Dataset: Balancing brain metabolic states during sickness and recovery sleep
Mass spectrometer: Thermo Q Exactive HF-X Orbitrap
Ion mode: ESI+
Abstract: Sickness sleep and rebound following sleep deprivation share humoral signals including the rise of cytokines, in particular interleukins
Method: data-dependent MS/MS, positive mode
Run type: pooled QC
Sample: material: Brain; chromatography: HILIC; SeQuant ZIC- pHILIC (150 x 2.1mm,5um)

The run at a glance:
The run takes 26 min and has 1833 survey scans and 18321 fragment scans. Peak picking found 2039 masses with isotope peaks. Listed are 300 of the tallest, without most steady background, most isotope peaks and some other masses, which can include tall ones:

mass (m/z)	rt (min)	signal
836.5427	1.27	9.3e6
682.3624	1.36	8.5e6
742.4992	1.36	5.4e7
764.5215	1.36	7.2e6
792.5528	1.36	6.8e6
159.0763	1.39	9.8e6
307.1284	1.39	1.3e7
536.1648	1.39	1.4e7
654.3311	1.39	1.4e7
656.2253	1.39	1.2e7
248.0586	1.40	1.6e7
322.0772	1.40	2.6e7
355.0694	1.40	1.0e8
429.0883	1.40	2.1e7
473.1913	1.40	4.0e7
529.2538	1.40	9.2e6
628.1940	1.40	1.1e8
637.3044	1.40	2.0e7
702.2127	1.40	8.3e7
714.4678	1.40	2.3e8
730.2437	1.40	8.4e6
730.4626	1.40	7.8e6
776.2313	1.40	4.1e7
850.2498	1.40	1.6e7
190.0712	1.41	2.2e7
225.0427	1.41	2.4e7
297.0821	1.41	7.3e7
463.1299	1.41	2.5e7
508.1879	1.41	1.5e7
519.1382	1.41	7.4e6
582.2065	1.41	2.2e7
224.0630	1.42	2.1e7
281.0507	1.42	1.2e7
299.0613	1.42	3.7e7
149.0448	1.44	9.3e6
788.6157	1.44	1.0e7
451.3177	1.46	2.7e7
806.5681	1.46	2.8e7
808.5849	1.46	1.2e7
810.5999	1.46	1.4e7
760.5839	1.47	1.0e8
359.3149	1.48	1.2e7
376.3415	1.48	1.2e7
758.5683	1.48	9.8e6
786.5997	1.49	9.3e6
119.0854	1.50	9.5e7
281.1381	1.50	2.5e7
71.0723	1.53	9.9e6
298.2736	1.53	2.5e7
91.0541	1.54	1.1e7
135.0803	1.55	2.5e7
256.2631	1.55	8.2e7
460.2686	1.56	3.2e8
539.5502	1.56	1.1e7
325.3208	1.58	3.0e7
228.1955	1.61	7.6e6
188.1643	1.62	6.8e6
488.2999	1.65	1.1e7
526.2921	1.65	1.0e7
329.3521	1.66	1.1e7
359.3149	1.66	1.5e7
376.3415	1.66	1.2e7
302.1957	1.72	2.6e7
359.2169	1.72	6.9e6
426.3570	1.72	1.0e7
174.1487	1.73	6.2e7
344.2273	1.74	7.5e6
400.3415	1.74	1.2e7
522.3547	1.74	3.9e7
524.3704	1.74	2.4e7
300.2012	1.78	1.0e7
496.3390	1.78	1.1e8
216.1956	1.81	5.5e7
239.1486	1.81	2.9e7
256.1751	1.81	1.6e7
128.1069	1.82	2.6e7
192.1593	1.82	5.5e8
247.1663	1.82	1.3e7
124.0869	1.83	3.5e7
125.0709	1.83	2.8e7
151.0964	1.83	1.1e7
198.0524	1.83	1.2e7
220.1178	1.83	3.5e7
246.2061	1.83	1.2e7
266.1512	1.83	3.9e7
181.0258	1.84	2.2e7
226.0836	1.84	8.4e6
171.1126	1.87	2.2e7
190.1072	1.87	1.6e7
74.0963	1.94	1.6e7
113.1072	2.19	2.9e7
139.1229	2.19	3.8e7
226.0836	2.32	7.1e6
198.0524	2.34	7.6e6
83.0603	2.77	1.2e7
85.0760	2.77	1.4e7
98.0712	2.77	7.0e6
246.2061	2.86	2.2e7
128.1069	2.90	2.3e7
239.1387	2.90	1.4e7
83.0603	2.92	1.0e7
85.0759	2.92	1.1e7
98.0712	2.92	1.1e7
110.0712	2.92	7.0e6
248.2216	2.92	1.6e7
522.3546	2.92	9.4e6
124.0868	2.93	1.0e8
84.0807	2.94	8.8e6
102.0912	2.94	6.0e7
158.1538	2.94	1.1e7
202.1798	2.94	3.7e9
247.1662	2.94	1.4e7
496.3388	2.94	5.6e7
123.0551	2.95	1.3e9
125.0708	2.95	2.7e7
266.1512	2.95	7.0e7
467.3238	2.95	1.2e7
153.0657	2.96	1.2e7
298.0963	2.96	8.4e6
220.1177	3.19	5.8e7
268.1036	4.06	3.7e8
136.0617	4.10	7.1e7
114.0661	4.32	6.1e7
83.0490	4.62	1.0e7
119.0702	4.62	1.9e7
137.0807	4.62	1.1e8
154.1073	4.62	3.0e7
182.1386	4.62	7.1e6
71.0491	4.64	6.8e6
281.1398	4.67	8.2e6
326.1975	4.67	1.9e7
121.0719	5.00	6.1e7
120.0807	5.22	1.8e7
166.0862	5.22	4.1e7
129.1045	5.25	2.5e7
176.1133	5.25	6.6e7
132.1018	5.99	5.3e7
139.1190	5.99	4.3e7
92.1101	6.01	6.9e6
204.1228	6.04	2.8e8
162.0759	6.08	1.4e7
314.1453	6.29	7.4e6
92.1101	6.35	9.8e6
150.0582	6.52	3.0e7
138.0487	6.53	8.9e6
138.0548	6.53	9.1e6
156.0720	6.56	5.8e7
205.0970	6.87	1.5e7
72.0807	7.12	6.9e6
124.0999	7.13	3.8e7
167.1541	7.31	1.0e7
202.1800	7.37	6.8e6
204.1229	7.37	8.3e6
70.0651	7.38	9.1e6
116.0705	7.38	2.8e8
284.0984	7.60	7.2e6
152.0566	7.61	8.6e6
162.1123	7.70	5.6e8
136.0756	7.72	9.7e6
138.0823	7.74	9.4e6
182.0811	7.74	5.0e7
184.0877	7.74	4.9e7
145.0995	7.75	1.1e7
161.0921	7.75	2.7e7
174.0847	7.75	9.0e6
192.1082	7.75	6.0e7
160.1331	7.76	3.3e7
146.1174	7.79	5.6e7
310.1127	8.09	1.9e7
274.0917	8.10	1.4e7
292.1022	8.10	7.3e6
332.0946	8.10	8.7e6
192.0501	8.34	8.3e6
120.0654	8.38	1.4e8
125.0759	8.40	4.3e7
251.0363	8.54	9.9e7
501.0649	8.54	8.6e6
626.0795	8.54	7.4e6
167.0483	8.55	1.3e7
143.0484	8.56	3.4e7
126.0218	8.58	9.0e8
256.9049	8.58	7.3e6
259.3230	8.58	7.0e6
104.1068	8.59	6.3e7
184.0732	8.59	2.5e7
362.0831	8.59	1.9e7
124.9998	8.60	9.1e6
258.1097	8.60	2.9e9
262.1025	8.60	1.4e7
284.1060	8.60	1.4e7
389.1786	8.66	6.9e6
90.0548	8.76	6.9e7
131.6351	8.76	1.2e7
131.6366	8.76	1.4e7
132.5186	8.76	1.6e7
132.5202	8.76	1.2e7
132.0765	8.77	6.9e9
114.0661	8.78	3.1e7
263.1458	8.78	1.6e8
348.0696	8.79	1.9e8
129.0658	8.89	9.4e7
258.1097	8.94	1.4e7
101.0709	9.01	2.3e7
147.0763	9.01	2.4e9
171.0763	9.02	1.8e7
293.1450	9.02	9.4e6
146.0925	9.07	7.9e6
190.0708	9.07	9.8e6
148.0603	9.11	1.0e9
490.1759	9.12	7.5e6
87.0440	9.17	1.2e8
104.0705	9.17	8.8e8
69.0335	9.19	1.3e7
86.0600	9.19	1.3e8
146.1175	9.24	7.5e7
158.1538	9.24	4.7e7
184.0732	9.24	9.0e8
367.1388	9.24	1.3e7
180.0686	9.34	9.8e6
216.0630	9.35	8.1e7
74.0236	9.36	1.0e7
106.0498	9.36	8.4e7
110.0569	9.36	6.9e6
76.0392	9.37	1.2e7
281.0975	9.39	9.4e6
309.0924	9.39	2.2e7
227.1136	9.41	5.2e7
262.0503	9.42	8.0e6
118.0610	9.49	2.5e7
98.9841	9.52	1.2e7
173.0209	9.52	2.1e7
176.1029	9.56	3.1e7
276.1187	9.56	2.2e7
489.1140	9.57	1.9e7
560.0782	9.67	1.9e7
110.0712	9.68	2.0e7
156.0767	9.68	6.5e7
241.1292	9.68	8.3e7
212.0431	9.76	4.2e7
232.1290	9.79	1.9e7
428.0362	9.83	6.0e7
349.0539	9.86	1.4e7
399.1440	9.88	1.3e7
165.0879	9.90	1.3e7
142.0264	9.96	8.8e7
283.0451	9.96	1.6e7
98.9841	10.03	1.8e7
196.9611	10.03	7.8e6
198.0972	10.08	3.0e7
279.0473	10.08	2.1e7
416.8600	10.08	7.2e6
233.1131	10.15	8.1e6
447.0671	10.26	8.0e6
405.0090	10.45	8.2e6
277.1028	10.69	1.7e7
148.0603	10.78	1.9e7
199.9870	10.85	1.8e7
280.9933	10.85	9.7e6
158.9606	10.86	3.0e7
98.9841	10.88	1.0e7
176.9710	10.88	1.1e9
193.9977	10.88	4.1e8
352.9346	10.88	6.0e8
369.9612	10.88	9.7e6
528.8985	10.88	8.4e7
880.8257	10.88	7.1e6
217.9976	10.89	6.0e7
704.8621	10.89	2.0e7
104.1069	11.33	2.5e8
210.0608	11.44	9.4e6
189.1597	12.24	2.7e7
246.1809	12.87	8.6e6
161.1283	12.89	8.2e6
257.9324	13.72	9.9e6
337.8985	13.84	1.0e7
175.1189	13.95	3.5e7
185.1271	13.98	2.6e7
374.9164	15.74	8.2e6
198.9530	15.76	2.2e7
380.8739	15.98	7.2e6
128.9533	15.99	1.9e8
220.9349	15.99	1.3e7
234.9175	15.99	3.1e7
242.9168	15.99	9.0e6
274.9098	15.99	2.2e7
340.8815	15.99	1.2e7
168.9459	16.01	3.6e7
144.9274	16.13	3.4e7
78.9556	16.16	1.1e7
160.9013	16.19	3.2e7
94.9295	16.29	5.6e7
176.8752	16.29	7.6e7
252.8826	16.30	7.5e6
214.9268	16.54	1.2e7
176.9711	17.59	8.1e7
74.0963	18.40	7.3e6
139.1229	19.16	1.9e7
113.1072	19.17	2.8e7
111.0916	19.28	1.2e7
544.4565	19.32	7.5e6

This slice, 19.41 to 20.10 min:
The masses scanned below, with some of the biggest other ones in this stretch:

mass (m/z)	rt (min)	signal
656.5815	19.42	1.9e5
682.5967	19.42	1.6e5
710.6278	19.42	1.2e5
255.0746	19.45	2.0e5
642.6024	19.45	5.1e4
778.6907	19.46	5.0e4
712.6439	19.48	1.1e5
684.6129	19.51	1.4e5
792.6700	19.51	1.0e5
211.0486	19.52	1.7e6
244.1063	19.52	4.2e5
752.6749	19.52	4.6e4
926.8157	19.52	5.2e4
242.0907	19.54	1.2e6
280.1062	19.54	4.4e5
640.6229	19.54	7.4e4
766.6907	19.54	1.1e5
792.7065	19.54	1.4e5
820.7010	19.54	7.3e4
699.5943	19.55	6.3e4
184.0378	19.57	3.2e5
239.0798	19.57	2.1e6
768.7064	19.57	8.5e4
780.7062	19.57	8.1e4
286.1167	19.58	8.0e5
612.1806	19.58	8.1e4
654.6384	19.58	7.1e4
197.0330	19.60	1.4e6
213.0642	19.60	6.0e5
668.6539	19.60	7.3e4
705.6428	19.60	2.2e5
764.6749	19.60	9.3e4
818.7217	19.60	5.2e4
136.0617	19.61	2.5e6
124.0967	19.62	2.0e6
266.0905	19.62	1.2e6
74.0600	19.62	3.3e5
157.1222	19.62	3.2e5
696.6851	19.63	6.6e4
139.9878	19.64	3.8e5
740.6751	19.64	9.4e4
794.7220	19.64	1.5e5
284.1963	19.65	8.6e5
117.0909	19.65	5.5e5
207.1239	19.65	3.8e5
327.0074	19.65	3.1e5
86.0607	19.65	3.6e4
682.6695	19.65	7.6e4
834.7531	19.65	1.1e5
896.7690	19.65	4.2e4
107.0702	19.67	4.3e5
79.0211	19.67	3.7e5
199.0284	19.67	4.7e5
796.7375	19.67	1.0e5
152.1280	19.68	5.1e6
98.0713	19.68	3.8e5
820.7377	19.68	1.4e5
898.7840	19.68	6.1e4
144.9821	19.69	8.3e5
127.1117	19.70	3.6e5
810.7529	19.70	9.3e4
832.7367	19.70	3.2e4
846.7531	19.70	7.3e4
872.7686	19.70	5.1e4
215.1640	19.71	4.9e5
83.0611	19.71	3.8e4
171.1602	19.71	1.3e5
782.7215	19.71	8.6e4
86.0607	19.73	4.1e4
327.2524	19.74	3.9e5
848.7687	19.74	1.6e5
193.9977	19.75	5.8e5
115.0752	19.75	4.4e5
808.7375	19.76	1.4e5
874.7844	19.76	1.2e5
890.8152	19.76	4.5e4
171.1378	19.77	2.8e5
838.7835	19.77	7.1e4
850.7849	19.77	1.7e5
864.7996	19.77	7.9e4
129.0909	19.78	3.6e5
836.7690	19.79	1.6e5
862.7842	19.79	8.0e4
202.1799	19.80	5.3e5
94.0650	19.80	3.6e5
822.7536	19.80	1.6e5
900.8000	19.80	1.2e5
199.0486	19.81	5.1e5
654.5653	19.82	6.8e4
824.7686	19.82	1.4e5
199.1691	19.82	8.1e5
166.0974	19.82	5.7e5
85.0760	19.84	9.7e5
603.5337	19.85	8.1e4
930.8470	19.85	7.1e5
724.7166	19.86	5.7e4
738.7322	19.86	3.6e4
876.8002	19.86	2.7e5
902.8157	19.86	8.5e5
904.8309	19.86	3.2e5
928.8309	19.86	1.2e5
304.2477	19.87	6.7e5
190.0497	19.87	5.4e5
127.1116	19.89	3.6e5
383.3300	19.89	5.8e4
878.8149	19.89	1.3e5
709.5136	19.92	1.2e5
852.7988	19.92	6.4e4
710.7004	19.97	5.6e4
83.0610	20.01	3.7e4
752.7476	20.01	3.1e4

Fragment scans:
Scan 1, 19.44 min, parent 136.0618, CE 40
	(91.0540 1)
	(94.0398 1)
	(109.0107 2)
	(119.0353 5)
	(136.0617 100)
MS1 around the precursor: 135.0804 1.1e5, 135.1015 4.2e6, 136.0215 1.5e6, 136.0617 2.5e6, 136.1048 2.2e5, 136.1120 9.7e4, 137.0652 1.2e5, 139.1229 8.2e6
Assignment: Ion formula C5H6N5+; adduct and structure open. Class: Imidazopyrimidines.

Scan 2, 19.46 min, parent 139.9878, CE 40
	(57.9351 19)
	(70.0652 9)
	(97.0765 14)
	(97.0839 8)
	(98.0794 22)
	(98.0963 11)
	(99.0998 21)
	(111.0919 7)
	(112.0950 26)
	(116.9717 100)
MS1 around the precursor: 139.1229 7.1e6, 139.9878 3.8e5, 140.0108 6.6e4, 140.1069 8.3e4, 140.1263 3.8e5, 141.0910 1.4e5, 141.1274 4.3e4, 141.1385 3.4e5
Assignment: No annotation. The spectrum may be mixed.

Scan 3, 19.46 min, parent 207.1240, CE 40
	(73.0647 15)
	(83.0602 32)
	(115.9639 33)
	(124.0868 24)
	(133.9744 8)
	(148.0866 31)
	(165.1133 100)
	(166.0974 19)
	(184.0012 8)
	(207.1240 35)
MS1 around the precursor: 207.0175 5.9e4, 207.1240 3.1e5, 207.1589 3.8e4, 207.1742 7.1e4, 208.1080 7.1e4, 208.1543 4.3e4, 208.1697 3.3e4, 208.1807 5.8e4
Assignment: Ion formula C10H15N4O+; adduct and structure open.

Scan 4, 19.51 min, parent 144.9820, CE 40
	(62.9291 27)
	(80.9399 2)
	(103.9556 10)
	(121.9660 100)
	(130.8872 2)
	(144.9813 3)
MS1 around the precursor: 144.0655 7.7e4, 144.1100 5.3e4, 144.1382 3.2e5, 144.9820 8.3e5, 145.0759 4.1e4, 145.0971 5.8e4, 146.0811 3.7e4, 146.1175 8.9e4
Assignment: Reads as inorganic or metal-containing ion.

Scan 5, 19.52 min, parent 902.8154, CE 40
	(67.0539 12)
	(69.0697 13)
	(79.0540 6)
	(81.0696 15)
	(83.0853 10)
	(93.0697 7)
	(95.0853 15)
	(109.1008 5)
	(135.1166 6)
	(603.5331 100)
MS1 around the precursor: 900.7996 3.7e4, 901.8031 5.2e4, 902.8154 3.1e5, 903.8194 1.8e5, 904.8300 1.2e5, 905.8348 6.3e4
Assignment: Fragments: 603.5331 C39H71O4+, 81.0696 C6H9+. [M+NH4]+ of TG 54:3, C57H104O6 (rule-based lipid annotation). Sum composition; the individual chains are not resolved.

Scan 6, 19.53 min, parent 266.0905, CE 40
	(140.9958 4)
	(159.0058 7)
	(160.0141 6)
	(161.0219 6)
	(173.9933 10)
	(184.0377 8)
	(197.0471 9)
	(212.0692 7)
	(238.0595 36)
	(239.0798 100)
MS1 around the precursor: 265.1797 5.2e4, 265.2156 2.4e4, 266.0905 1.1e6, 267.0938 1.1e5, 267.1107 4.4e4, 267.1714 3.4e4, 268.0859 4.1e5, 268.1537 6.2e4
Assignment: Losses from the precursor: HCN to 239.0798, C2H4 to 238.0595.

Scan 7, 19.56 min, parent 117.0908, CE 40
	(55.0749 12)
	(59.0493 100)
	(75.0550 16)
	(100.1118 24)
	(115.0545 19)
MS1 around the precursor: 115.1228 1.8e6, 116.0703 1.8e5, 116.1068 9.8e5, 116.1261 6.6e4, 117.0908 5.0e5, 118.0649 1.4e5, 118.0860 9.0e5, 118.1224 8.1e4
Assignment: Ion formula C6H13O2+; adduct and structure open.

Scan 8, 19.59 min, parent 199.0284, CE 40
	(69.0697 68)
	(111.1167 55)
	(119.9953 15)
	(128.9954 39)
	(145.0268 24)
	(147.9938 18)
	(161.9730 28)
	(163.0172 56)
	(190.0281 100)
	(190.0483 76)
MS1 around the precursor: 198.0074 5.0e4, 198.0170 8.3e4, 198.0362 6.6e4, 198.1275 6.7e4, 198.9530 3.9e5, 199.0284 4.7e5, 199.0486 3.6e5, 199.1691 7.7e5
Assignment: Unknown. The spectrum may be mixed.

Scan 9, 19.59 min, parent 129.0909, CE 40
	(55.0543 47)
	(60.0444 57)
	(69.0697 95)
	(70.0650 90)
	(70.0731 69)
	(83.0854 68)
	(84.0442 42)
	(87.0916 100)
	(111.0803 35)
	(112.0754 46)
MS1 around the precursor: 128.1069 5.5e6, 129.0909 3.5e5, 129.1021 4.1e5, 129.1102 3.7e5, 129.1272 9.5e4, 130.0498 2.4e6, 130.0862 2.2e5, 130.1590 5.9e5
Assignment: Losses from the precursor: H2O to 111.0803, CH2O2 to 83.0854, C2H4O2 to 69.0697. Small ions: 87.0916 C4H11N2+, 83.0854 C6H11+, 70.0650 C4H8N+, 69.0697 C5H9+, 60.0444 C2H6NO+. The spectrum may be mixed.

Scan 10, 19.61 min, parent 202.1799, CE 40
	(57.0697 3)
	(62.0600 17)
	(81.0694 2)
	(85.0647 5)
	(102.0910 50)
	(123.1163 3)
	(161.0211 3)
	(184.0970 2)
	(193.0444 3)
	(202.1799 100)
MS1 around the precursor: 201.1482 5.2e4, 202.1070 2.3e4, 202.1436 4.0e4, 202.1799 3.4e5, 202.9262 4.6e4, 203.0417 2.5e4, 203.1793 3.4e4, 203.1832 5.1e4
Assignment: [M+H]+ of C11H23NO2; a weak lead is 4-Hydroxy-1-(2-hydroxyethyl)-2,2,6,6-tetramethylpiperidine, CC1(C)CC(O)CC(C)(C)N1CCO or something close to it. Class: Piperidines.
Possible structures for C11H23NO2 [M+H]+ (probability):
  4-Hydroxy-1-(2-hydroxyethyl)-2,2,6,6-tetramethylpiperidine, CC1(C)CC(O)CC(C)(C)N1CCO: 38%
  1-(2-hydroxyethyl)-2,2,5,6-tetramethylpiperidin-4-ol, CC1C(O)CC(C)(C)N(CCO)C1C: 4%
  1-(2-hydroxyethyl)-2,2,5,5-tetramethylpiperidin-4-ol, CC1(C)CN(CCO)C(C)(C)CC1O: 4%
  something else: 54%

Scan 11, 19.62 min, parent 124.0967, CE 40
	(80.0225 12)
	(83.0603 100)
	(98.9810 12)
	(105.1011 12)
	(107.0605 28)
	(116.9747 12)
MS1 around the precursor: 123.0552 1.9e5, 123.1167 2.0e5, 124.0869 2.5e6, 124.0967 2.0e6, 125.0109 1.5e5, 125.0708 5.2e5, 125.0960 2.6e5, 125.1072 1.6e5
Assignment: Not annotated. The spectrum may be mixed.

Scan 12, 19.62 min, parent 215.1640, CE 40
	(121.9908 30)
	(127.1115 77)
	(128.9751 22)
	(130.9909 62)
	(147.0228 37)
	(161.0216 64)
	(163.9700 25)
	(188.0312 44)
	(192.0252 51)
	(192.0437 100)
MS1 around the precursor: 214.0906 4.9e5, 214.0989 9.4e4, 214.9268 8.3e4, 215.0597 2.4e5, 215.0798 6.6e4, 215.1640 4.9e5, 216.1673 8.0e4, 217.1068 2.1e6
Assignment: Best ion formula, uncertain: C12H23O3+. Much of the strong signal is not assigned to this ion. The spectrum may be mixed.

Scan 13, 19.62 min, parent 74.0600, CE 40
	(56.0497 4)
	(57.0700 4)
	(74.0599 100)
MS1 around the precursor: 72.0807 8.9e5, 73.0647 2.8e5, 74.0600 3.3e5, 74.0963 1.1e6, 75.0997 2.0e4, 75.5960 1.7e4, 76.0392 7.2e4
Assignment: Losses from the precursor: H2O to 56.0497. Likely formula C3H7NO ([M+H]+, ion C3H8NO+). The spectrum may be mixed.
Possible structures for C3H7NO [M+H]+ (probability):
  Aminoacetone, CC(=O)CN: 30%
  something else: 70%

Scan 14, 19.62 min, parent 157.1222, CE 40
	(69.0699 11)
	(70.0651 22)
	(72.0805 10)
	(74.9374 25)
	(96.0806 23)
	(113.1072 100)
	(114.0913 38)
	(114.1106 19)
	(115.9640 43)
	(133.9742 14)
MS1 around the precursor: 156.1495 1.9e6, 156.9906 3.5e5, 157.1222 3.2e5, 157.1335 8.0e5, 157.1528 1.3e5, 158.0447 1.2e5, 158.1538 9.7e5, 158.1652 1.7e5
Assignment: Small ions: 114.0913 C6H12NO+, 113.1072 C6H13N2+, 96.0806 C6H10N+, 69.0699 C5H9+. The spectrum may be mixed.

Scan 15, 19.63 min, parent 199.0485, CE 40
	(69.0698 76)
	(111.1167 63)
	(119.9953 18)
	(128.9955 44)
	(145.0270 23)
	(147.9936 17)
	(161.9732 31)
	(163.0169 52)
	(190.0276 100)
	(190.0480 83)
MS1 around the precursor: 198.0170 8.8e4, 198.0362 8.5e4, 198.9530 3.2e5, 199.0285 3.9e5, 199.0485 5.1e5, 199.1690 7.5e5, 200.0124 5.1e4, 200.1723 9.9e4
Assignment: Unknown. The spectrum may be mixed.

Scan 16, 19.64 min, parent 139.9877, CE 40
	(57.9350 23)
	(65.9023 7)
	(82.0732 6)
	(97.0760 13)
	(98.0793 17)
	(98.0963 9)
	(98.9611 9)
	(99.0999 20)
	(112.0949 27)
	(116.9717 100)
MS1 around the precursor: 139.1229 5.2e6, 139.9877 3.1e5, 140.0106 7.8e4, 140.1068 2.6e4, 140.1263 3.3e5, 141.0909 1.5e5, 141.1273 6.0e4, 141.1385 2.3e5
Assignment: Unassigned. The spectrum may be mixed.

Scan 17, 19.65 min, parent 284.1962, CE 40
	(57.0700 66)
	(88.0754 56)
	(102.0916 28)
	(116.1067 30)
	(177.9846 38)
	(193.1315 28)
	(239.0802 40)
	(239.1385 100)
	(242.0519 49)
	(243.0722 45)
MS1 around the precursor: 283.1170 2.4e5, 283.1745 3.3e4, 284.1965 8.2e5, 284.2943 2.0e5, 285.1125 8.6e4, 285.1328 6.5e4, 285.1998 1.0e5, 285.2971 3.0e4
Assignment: Losses from the precursor: C2H7N to 239.1385. Best ion formula, uncertain: C14H26N3O3+. This spectrum alone may not be enough to confirm it.

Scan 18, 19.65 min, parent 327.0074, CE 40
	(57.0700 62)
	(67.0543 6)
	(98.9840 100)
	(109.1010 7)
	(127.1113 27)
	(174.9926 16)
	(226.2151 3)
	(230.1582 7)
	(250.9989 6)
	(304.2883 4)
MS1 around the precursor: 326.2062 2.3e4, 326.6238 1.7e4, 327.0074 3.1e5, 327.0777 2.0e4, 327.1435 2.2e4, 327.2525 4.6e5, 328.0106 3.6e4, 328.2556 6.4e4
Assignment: Best ion formula, uncertain: C9H19Cl3O4P+. The spectrum may be mixed.

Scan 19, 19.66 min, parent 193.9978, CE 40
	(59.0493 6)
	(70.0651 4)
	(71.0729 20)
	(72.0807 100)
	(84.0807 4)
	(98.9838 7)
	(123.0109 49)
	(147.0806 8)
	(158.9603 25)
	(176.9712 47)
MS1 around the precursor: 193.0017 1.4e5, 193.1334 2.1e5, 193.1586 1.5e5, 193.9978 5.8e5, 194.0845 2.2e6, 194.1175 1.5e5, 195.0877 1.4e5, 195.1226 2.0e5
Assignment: Losses from the precursor: NH3 to 176.9712. Likely formula CH6O6P2 ([M+NH4]+, ion CH10NO6P2+). The spectrum may be mixed.

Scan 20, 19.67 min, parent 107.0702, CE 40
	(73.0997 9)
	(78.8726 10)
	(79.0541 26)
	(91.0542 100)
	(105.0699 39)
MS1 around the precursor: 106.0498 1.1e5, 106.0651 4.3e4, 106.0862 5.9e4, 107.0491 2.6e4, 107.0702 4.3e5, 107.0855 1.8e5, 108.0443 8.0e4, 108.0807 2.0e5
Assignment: Best ion formula, uncertain: C4H11O3+. Much of the strong signal is not assigned to this ion.

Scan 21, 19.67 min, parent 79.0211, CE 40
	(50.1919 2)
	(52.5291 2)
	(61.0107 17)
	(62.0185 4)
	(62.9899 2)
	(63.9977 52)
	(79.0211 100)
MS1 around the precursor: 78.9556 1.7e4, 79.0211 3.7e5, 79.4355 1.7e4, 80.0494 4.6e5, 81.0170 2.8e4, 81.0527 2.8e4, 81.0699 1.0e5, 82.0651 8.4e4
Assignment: Losses from the precursor: H2O to 61.0107. Assigned ions: 62.9899 CH3OS+, 61.0107 C2H5S+. Tentatively Dimethyl sulfoxide, C[S+](C)[O-] (C2H6OS, [M+H]+).
Possible structures for C2H6OS [M+H]+ (probability):
  Dimethyl sulfoxide, C[S+](C)[O-]: 65%
  something else: 35%

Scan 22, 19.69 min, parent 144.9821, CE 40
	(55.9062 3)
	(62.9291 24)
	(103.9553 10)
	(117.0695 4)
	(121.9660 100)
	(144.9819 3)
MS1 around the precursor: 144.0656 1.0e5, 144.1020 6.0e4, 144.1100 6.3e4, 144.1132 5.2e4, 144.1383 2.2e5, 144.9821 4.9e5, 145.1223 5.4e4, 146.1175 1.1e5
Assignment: Reads as inorganic or metal-containing ion.

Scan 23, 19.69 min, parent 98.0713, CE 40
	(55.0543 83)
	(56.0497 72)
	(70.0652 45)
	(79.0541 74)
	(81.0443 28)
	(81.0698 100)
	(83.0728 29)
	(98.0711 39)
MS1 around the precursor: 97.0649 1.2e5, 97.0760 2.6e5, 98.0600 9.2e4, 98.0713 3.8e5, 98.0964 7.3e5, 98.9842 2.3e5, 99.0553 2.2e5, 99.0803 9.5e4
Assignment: Likely formula C4H7N3 ([M+H]+, ion C4H8N3+). The spectrum may be mixed.

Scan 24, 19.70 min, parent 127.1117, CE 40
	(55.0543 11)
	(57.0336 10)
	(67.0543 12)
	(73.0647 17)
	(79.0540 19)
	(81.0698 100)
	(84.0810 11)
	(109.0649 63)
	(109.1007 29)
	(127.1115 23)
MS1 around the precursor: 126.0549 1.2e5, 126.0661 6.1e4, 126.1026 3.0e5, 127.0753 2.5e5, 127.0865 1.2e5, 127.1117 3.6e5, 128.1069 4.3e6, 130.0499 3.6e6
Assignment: Losses from the precursor: C2H6O to 81.0698. Small ions: 109.1007 C8H13+, 81.0698 C6H9+, 73.0647 C4H9O+, 67.0543 C5H7+, 55.0543 C4H7+. The spectrum may be mixed.

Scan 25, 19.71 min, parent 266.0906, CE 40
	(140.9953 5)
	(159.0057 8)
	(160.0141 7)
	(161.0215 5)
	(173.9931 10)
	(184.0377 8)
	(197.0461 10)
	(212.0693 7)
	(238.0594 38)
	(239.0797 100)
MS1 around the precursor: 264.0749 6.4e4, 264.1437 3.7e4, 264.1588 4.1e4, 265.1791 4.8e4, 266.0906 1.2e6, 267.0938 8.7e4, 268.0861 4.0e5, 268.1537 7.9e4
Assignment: Losses from the precursor: HCN to 239.0797, C2H4 to 238.0594.

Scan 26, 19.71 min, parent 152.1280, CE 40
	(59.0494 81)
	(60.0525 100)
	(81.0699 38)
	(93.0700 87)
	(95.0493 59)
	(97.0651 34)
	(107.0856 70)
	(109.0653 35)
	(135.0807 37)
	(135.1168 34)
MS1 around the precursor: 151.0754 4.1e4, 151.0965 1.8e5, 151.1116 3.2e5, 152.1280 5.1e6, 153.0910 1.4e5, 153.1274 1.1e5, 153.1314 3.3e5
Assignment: Peaks explained: 81.0699 C6H9+, 59.0494 C3H7O+. Best ion formula, uncertain: C6H18NO3+. Much of the strong signal is not assigned to this ion.

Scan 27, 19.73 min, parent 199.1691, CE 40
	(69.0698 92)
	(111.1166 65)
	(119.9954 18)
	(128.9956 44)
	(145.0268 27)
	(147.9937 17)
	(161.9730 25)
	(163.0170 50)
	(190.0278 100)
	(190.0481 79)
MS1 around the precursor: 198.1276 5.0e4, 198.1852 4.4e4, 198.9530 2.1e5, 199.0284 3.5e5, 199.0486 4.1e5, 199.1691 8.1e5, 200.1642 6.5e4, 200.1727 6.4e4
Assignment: Assigned ions: 111.1166 C8H15+, 69.0698 C5H9+. Ion formula C12H23O2+; adduct and structure open. May be an in-source fragment. Much of the strong signal is not assigned to this ion. The spectrum may be mixed.

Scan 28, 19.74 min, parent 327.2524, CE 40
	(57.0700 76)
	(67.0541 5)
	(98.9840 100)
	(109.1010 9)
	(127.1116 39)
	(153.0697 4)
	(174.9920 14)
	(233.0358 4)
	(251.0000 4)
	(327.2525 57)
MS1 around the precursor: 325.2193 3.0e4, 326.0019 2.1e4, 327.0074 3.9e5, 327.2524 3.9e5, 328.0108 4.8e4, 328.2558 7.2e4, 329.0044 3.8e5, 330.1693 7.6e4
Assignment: Ion formula C19H35O4+; adduct and structure open. May be an in-source fragment. The spectrum may be mixed.

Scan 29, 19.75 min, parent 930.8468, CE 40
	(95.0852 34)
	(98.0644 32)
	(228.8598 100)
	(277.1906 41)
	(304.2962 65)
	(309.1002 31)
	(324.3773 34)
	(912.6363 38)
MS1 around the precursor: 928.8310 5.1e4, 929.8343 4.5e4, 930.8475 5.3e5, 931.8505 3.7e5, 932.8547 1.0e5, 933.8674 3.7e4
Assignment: Best ion formula, uncertain: C59H112NO6+. Much of the strong signal is not assigned to this ion.

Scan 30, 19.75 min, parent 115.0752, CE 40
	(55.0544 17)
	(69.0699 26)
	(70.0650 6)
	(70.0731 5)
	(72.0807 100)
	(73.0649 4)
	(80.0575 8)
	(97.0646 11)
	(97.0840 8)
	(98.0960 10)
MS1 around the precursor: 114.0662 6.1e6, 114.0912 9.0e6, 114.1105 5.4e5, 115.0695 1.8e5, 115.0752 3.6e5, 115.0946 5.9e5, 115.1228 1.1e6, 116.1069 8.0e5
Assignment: Likely formula C6H10O2 ([M+H]+, ion C6H11O2+). The spectrum may be mixed.

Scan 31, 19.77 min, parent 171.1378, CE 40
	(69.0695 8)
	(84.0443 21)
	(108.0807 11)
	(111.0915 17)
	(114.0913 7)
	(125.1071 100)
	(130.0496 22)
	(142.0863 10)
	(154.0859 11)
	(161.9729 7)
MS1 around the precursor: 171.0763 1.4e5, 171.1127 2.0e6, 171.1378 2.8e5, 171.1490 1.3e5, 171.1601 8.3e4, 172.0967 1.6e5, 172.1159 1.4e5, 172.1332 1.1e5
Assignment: Best ion formula, uncertain: C10H19O2+. Much of the strong signal is not assigned to this ion. The spectrum may be mixed.

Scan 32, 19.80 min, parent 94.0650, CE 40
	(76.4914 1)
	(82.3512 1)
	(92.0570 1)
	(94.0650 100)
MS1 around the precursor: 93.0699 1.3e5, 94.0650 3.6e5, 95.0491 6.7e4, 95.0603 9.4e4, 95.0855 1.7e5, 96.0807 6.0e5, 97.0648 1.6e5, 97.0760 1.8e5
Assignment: Best ion formula, uncertain: C6H8N+. May be an in-source fragment.

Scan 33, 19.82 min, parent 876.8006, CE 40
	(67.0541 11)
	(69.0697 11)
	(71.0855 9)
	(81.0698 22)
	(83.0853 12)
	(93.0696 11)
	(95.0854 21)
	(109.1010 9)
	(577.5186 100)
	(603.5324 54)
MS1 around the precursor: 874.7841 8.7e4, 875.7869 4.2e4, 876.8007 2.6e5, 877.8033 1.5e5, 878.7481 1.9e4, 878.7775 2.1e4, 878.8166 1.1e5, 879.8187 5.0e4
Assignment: Assigned product ions: 603.5324 C39H71O4+, 577.5186 C37H69O4+, 95.0854 C7H11+, 81.0698 C6H9+. triacylglycerol; TG 52:2; C55H102O6; [M+NH4]+.

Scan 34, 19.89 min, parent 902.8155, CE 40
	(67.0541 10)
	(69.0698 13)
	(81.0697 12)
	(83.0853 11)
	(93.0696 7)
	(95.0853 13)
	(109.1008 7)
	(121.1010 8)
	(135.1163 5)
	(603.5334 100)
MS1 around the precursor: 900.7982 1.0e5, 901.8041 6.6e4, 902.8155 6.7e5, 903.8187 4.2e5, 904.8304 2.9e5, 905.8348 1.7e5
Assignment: Assigned ions: 603.5334 C39H71O4+, 95.0853 C7H11+. Level 3: TG 54:3 | C57H104O6 | [M+NH4]+.

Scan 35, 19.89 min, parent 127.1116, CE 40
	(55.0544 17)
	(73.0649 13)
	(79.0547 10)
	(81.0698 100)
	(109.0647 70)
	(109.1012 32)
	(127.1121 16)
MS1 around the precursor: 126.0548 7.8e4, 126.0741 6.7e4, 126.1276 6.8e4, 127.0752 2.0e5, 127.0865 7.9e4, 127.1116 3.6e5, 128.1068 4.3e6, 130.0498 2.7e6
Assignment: Ion formula C8H15O+; adduct and structure open. May be an in-source fragment.

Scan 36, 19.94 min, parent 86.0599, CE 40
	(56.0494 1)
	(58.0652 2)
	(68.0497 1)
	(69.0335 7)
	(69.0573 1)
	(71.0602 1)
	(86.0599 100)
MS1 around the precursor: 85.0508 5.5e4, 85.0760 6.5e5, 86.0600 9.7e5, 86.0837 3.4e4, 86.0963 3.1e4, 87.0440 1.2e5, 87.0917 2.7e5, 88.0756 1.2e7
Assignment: Fragments: 69.0335 C4H5O+, 68.0497 C4H6N+, 58.0652 C3H8N+, 56.0494 C3H6N+. Ion formula C4H8NO+; adduct and structure open. May be an in-source fragment.

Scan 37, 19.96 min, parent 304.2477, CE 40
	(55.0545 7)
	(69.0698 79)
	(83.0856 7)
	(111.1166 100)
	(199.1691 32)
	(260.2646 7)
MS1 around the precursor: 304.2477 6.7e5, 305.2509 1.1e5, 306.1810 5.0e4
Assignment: Ion formula C16H34NO4+; adduct and structure open. Class: Carboxylic acids and derivatives.

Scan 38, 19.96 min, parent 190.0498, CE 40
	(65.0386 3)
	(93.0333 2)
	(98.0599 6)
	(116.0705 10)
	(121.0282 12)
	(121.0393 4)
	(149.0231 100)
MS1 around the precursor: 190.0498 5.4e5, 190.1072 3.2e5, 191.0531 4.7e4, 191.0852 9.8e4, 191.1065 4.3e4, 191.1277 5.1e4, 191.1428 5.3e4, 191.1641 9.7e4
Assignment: Best ion formula, uncertain: C10H8NO3+.

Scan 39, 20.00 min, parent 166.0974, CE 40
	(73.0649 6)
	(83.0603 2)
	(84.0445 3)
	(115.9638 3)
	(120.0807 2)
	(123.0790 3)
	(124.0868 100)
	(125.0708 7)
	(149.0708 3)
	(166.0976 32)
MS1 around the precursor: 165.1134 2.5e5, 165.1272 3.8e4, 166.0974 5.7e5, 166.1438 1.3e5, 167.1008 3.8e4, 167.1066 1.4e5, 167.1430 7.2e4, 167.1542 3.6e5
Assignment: Ion formula C8H12N3O+; adduct and structure open.

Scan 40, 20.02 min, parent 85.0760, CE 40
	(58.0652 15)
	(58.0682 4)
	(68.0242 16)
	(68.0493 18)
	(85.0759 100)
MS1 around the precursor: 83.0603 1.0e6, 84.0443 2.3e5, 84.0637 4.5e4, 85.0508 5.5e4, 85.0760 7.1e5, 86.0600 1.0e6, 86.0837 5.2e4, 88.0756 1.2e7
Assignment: Likely formula C4H8N2 ([M+H]+, ion C4H9N2+).

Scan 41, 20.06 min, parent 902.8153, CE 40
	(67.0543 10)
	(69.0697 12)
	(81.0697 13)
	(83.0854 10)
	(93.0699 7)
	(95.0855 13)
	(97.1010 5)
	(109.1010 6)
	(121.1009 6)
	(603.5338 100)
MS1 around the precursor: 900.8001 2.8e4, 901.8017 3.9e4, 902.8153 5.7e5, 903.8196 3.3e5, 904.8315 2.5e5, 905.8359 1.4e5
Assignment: triacylglycerol; TG 54:3; C57H104O6; [M+NH4]+. Sum composition; the individual chains are not resolved.

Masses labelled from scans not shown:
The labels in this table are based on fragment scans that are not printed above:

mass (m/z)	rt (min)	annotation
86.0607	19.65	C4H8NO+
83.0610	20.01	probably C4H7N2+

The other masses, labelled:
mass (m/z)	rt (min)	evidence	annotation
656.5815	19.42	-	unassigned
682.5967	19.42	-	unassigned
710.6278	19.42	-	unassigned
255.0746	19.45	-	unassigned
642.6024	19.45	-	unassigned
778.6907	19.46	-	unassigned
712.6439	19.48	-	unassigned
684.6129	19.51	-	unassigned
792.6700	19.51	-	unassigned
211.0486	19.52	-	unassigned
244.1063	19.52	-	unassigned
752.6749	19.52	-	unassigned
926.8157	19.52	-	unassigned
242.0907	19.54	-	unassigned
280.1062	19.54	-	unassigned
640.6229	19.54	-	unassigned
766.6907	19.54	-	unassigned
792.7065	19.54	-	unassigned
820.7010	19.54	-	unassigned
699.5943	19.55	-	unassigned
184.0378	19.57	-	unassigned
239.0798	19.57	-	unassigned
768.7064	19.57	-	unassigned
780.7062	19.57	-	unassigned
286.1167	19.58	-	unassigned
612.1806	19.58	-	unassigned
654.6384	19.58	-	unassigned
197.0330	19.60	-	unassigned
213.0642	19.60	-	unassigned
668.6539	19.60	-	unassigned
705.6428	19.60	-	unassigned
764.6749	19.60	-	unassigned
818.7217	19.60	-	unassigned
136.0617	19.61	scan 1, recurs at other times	C5H6N5+ (perhaps background, or a peak's tail)
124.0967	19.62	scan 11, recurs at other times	unassigned (perhaps background, or a peak's tail)
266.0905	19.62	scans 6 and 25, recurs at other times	unassigned (perhaps background, or a peak's tail)
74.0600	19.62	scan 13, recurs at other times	probably C3H7NO [M+H]+ (the spectrum may be mixed) (perhaps background, or a peak's tail)
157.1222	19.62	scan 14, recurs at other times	unassigned (perhaps background, or a peak's tail)
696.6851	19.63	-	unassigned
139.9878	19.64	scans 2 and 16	unassigned
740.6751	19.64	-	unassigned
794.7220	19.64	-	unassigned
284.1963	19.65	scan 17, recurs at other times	tentatively C14H26N3O3+ (perhaps background, or a peak's tail)
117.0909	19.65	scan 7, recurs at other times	C6H13O2+ (perhaps background, or a peak's tail)
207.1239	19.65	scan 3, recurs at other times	C10H15N4O+ (perhaps background, or a peak's tail)
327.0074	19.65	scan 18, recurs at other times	tentatively C9H19Cl3O4P+ (the spectrum may be mixed) (perhaps background, or a peak's tail)
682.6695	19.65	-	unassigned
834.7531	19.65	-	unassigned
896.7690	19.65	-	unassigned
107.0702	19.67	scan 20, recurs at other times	tentatively C4H11O3+ (the spectrum may be mixed) (perhaps background, or a peak's tail)
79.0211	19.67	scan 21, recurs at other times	tentatively Dimethyl sulfoxide, C2H6OS [M+H]+, usually a lab contaminant (perhaps background, or a peak's tail)
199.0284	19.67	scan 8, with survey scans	probably an isotope peak of 197.0330
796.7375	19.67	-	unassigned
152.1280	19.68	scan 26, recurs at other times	tentatively C6H18NO3+ (the spectrum may be mixed) (perhaps background, or a peak's tail)
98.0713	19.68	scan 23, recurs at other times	probably C4H7N3 [M+H]+ (the spectrum may be mixed) (perhaps background, or a peak's tail)
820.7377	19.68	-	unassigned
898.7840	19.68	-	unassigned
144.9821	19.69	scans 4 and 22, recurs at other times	probably an inorganic or metal-containing ion (perhaps background, or a peak's tail)
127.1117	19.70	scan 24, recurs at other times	unassigned (perhaps background, or a peak's tail)
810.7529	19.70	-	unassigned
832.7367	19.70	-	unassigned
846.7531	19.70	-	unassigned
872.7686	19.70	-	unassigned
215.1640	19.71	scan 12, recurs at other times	tentatively C12H23O3+ (the spectrum may be mixed) (perhaps background, or a peak's tail)
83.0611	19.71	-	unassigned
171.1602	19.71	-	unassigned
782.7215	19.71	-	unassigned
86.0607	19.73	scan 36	C4H8NO+
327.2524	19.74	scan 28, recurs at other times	probably C19H35O4+ (the spectrum may be mixed) (perhaps background, or a peak's tail)
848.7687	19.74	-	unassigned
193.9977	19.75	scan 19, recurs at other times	probably CH6O6P2 [M+NH4]+ (the spectrum may be mixed) (perhaps background, or a peak's tail)
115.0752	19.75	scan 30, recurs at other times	probably C6H10O2 [M+H]+ (the spectrum may be mixed) (perhaps background, or a peak's tail)
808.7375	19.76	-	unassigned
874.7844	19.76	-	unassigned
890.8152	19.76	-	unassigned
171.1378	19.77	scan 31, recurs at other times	tentatively C10H19O2+ (the spectrum may be mixed) (perhaps background, or a peak's tail)
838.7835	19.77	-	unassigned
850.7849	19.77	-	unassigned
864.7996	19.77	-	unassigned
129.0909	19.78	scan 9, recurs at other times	unassigned (perhaps background, or a peak's tail)
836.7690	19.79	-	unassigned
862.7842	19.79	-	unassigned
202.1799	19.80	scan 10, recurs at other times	tentatively 4-Hydroxy-1-(2-hydroxyethyl)-2,2,6,6-tetramethylpiperidine or an isomer, C11H23NO2 [M+H]+, usually a lab contaminant (perhaps background, or a peak's tail)
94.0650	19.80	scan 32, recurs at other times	tentatively C6H8N+ (perhaps background, or a peak's tail)
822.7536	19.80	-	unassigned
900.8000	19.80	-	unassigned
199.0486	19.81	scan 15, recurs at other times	unassigned (perhaps background, or a peak's tail)
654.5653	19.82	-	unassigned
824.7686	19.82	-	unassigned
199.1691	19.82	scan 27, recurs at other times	probably C12H23O2+ (the spectrum may be mixed) (perhaps background, or a peak's tail)
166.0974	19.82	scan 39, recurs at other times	C8H12N3O+ (perhaps background, or a peak's tail)
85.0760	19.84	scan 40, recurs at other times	probably C4H8N2 [M+H]+ (perhaps background, or a peak's tail)
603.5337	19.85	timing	probably an in-source fragment of the molecule that gives 902.8157 (TG 54:3)
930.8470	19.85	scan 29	tentatively C59H112NO6+ (the spectrum may be mixed)
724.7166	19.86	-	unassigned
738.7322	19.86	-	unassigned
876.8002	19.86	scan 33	TG 52:2, C55H102O6 [M+NH4]+
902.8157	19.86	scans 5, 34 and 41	TG 54:3, C57H104O6 [M+NH4]+
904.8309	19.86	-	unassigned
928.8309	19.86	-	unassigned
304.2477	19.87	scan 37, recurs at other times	C16H34NO4+ (perhaps background, or a peak's tail)
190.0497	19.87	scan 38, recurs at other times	tentatively C10H8NO3+ (perhaps background, or a peak's tail)
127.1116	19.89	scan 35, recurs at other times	C8H15O+ (perhaps background, or a peak's tail)
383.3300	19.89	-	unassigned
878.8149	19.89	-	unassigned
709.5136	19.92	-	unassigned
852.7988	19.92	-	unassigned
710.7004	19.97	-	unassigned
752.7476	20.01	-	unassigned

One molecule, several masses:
- At 19.86 min, 2 masses probably come from one molecule, TG 54:3 (C57H104O6): 902.8157 [M+NH4]+ and 603.5337 fragment.